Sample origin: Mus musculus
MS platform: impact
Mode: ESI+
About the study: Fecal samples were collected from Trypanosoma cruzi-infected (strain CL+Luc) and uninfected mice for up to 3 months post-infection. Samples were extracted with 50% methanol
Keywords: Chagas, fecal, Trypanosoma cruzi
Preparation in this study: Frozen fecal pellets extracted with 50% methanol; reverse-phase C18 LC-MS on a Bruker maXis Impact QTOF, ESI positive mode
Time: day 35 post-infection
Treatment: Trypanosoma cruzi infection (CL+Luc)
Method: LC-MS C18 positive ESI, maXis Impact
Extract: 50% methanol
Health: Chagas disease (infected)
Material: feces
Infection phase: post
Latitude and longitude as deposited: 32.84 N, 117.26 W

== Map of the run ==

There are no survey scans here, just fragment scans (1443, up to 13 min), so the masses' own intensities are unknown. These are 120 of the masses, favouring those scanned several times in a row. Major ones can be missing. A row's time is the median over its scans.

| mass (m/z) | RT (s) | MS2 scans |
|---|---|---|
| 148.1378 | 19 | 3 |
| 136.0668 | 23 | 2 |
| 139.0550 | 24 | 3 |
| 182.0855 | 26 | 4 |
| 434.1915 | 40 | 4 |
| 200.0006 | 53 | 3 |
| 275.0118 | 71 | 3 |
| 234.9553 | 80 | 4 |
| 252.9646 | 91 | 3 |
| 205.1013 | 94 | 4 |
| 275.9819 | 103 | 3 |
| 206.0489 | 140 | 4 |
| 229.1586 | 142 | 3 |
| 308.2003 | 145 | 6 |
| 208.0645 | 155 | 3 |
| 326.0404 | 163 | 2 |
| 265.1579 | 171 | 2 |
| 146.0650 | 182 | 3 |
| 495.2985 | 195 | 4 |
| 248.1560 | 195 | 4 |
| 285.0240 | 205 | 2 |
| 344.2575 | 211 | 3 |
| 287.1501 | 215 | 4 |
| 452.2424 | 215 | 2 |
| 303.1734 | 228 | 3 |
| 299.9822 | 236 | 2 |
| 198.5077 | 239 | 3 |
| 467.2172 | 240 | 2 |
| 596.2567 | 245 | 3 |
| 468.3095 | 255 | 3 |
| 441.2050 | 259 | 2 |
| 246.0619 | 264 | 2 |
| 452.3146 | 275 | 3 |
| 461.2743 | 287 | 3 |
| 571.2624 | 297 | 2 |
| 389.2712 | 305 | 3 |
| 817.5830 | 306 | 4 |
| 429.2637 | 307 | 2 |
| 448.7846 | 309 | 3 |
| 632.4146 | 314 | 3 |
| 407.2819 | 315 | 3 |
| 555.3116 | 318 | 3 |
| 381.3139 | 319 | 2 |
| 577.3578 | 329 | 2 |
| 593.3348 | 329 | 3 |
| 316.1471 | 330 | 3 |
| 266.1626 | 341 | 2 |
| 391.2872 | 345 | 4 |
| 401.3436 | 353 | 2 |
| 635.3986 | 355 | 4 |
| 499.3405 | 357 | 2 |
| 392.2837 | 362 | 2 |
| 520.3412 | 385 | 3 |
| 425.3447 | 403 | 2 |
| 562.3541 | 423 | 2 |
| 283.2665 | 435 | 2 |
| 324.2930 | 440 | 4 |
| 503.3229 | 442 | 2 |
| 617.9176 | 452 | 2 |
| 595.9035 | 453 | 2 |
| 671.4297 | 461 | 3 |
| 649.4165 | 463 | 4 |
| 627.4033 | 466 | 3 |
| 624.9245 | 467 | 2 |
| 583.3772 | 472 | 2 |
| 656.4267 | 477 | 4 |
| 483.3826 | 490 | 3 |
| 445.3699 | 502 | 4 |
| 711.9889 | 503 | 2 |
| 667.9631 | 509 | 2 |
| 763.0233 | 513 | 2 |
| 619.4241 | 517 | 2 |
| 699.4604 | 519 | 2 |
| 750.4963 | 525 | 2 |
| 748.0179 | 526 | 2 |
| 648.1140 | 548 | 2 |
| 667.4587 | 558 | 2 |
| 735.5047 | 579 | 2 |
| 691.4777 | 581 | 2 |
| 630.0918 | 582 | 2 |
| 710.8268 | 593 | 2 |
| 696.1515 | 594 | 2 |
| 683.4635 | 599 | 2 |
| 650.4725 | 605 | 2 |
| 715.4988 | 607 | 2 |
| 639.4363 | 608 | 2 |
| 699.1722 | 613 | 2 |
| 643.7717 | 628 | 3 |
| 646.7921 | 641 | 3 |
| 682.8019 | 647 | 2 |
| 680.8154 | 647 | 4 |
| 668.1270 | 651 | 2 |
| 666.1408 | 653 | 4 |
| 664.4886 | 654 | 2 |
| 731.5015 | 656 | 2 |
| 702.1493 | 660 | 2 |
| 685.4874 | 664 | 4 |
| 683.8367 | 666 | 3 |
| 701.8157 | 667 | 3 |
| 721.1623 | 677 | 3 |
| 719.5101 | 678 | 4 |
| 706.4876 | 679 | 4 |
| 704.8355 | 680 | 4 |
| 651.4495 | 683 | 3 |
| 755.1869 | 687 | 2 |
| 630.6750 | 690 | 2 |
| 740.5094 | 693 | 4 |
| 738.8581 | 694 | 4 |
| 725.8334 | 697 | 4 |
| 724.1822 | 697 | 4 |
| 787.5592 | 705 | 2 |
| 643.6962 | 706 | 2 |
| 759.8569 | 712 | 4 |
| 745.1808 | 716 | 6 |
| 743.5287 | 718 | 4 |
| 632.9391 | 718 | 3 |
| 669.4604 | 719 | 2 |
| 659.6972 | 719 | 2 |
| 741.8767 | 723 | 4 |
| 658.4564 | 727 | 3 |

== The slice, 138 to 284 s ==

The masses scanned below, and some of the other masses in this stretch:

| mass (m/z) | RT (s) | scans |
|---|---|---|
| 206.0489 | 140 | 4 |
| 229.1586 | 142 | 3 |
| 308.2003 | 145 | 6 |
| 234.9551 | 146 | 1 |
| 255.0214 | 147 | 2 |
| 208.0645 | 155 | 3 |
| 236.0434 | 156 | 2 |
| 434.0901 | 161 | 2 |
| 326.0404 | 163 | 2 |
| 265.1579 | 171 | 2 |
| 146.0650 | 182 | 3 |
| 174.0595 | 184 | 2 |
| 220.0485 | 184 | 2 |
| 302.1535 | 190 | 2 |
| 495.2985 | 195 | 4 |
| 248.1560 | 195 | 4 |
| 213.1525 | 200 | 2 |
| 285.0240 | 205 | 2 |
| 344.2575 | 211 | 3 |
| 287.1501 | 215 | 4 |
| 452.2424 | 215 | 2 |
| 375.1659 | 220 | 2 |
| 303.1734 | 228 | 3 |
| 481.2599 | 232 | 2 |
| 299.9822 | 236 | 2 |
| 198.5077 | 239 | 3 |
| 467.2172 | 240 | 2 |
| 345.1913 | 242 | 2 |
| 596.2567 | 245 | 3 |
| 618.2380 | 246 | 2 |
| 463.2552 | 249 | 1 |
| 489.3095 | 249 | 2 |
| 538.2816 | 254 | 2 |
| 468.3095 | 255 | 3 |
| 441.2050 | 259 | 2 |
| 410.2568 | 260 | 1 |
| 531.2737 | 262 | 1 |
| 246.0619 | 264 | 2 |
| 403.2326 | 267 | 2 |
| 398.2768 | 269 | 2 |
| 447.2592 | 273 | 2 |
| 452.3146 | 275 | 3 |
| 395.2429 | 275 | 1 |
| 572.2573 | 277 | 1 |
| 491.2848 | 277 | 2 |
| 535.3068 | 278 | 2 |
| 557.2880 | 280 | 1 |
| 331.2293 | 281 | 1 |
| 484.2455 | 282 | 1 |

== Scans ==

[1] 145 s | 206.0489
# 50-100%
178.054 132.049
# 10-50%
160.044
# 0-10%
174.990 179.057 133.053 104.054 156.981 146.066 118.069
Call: Ion C7H12NO4S+; neutral C7H11NO4S, RDBE 3; structure open.
Assigned peaks:
104.054 C4H10NS+
118.069 C5H12NS+
132.049 C5H10NOS+
160.044 C6H10NO2S+
178.054 C6H12NO3S+

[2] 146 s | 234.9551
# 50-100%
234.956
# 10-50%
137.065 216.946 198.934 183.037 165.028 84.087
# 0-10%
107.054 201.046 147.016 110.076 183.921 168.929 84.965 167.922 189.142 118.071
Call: Reads as inorganic or metal-containing ion. A better scan would help confirm this.

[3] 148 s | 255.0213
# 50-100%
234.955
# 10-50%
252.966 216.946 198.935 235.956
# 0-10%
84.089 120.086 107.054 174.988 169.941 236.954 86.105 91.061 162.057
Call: Reads as inorganic or metal-containing ion.

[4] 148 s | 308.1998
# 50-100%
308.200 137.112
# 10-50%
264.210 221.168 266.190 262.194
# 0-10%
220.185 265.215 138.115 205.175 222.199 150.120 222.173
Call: Tentative composition C16H26N3O3+. A better scan would help confirm this.

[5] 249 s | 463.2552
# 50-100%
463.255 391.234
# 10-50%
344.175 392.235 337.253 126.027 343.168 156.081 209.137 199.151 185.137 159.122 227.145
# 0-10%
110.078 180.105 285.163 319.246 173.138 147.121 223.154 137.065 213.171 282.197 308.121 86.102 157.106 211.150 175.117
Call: Composition C26H39O5S+; not identified further. May be an in-source fragment.
Assigned peaks:
137.065 C5H13O2S+
147.121 C8H19S+
157.106 C9H17S+
159.122 C9H19S+
173.138 C10H21S+
175.117 C9H19OS+
185.137 C11H21S+
199.151 C12H23S+
209.137 C13H21S+
211.150 C16H19+
227.145 C16H19O+
337.253 C24H33O+
391.234 C23H35O3S+
463.255 precursor

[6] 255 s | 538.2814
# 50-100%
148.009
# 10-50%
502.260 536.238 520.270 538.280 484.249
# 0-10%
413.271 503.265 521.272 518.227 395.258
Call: C26H45NNaO7S+; most likely C26H45NO7S as [M+Na]+. No structure assigned. Class: Steroids and steroid derivatives.
Assigned peaks:
148.009 C4H6NO3S+
520.270 C26H43NNaO6S+
538.280 precursor

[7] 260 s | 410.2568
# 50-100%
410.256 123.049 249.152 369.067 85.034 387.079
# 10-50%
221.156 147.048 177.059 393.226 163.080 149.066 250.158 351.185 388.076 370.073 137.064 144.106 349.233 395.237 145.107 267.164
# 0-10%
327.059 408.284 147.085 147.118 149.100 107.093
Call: Tentative composition C22H36NO6+. Some main peaks are unassigned, so the spectrum may be mixed.

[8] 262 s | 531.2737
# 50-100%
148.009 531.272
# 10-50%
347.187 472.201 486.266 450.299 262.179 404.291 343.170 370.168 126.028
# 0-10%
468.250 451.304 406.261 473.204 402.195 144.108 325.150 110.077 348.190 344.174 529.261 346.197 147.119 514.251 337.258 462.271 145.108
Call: C23H44N2NaO8S+; most likely C23H44N2O8S as [M+Na]+. No structure assigned.
Assigned peaks:
147.119 C11H15+
262.179 C14H25NNaO2+
370.168 C16H29NNaO5S+
451.304 C21H43N2O8+
472.201 C20H35NNaO8S+
514.251 C23H41NNaO8S+
531.272 precursor
Possible structures for C23H44N2O8S [M+Na]+ (probability):
C[N+](C)(C)CC(CC(=O)[O-])OC(=O)CCCCCCCCCCCCC(=O)NCCS(=O)(=O)O (in silico), p=0.20
other, p=0.80

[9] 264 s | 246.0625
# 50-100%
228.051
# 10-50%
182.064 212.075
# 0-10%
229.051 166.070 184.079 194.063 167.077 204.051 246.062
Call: Mass differences fit H2O to 228.051, H2S to 212.075. Formula candidates: C10H16NO2S2+ 0.24.

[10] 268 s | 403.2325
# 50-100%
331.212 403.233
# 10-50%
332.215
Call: C18H36NaO8+; most likely C18H36O8 as [M+Na]+. No structure assigned.

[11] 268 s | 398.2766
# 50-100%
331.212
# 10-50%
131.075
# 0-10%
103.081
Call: Appears at about the same time as scan 10, and the two masses fit one molecule, C18H36O8, as [M+Na]+ there and [M+NH4]+ here. The ion is then C18H40NO8+.
Assigned peaks:
331.212 C17H31O6+

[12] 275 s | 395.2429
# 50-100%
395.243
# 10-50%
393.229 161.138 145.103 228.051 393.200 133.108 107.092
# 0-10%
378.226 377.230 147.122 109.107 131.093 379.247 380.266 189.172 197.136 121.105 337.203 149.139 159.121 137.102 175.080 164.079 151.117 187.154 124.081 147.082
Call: Tentative composition C20H36NaO6+. A better scan would help confirm this.

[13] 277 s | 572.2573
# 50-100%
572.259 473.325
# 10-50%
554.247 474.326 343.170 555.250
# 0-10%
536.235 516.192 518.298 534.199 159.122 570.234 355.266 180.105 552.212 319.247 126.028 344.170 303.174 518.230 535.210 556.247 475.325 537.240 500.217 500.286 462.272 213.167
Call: Mass differences fit H2O to 554.247, 2 H2O to 536.235, C4H8 to 516.192.

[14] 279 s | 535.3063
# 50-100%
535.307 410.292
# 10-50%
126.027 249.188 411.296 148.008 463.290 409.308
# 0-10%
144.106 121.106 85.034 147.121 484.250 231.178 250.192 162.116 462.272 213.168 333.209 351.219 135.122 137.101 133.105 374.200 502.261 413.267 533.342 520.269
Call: Tentative composition C25H47N2O8S+.
Assigned peaks:
133.105 C7H17S+
147.121 C8H19S+
148.008 C4H6NO3S+
213.168 C13H25S+
231.178 C13H27OS+
333.209 C17H33O4S+
374.200 C18H32NO5S+
463.290 C22H43N2O6S+
535.307 precursor
Possible structures for C25H46N2O8S [M+H]+ (probability):
C[N+](C)(C)CC(CC(=O)[O-])OC(=O)CCCCCCCC=CCCCCCC(=O)NCCS(=O)(=O)O (in silico), p=0.22
other, p=0.78

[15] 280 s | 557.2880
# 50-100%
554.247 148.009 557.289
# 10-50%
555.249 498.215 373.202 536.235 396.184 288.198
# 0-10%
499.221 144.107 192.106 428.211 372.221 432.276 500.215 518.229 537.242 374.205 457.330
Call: Tentative composition C25H46N2NaO8S+. Another ion of the same compound would help confirm this.

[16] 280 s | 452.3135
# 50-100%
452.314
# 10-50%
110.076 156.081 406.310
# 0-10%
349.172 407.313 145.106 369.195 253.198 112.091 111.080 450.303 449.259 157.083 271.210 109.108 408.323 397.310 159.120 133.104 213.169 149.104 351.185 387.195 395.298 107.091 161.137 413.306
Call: Tentative composition C24H42N3O5+.

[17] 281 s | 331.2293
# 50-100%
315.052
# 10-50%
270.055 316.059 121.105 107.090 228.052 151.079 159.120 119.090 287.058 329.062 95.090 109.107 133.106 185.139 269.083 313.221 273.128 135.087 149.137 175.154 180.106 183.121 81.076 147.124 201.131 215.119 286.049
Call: Tentative composition C21H31O3+. Some main peaks are unassigned, so the spectrum may be mixed.

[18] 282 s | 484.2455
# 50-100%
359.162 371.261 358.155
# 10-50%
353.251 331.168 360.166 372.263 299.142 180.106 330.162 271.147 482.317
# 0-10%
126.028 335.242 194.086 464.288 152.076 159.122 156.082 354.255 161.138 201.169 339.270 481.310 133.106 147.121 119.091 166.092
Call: Composition C26H34N3O6+; not identified further. Class: Tetrapyrroles and derivatives. A better scan would help confirm this.
Assigned peaks:
156.082 C11H10N+
271.147 C16H19N2O2+
299.142 C17H19N2O3+
331.168 C18H23N2O4+
335.242 C24H31O+
353.251 C24H33O2+
359.162 C19H23N2O5+

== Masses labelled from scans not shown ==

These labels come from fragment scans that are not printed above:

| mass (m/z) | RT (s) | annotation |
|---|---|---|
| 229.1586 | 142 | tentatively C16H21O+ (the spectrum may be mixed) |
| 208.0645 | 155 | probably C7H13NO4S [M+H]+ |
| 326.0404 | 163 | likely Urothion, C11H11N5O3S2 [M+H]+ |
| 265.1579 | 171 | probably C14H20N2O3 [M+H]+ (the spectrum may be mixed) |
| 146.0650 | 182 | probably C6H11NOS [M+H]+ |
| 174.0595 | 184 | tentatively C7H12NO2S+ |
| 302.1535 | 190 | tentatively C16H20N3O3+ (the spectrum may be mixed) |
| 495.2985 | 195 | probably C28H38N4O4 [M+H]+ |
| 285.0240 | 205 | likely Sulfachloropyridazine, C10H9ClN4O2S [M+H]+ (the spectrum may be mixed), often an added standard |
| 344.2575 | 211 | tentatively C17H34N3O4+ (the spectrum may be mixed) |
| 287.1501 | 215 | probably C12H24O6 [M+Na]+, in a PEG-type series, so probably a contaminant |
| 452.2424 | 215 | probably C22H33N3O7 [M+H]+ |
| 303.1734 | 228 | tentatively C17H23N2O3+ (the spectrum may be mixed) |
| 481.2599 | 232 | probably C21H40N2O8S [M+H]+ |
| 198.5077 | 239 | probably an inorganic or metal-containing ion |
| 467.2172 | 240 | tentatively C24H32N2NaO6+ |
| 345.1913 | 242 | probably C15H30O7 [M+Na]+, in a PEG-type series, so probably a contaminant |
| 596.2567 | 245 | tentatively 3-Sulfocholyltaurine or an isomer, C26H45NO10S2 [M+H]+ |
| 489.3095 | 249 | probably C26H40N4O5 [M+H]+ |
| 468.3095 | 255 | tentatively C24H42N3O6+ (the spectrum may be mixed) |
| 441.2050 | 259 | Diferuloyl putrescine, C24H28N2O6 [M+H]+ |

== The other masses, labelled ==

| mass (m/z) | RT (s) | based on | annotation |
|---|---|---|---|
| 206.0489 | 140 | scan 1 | C7H12NO4S+ |
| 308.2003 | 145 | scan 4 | tentatively C16H26N3O3+ |
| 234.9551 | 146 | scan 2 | probably an inorganic or metal-containing ion |
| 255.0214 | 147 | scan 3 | probably an inorganic or metal-containing ion |
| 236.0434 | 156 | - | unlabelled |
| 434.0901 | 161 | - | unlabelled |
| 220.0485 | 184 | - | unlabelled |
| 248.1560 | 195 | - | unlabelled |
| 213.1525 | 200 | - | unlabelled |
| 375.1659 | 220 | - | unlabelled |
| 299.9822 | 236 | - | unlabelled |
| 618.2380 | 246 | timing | probably [M+Na]+ of the molecule that gives 596.2567 (tentatively 3-Sulfocholyltaurine or an isomer) |
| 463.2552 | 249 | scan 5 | probably C26H39O5S+, in a PEG-type series, so probably a contaminant |
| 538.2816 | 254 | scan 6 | probably C26H45NO7S [M+Na]+ |
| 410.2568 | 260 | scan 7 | tentatively C22H36NO6+ (the spectrum may be mixed) |
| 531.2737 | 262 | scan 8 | probably C23H44N2O8S [M+Na]+ |
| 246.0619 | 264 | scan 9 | unlabelled |
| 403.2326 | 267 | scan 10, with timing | probably [M+Na]+ of the molecule that gives 398.2768 (C18H36O8) |
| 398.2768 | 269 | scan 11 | probably C18H36O8 [M+NH4]+ |
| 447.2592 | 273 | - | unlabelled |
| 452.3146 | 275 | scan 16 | tentatively C24H42N3O5+ |
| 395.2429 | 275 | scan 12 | tentatively C20H36NaO6+ |
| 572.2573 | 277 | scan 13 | unlabelled |
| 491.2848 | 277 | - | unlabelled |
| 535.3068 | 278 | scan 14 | tentatively C25H47N2O8S+ |
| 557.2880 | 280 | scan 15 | tentatively C25H46N2NaO8S+ |
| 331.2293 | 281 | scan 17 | tentatively C21H31O3+ (the spectrum may be mixed) |
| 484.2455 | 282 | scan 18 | probably C26H34N3O6+ |

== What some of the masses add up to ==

- At 245 s, 2 masses probably come from one molecule, tentatively 3-Sulfocholyltaurine or an isomer (C26H45NO10S2): 596.2567 [M+H]+ and 618.2380 [M+Na]+.
- At 269 s, 2 masses probably come from one molecule, C18H36O8: 398.2768 [M+NH4]+ and 403.2326 [M+Na]+.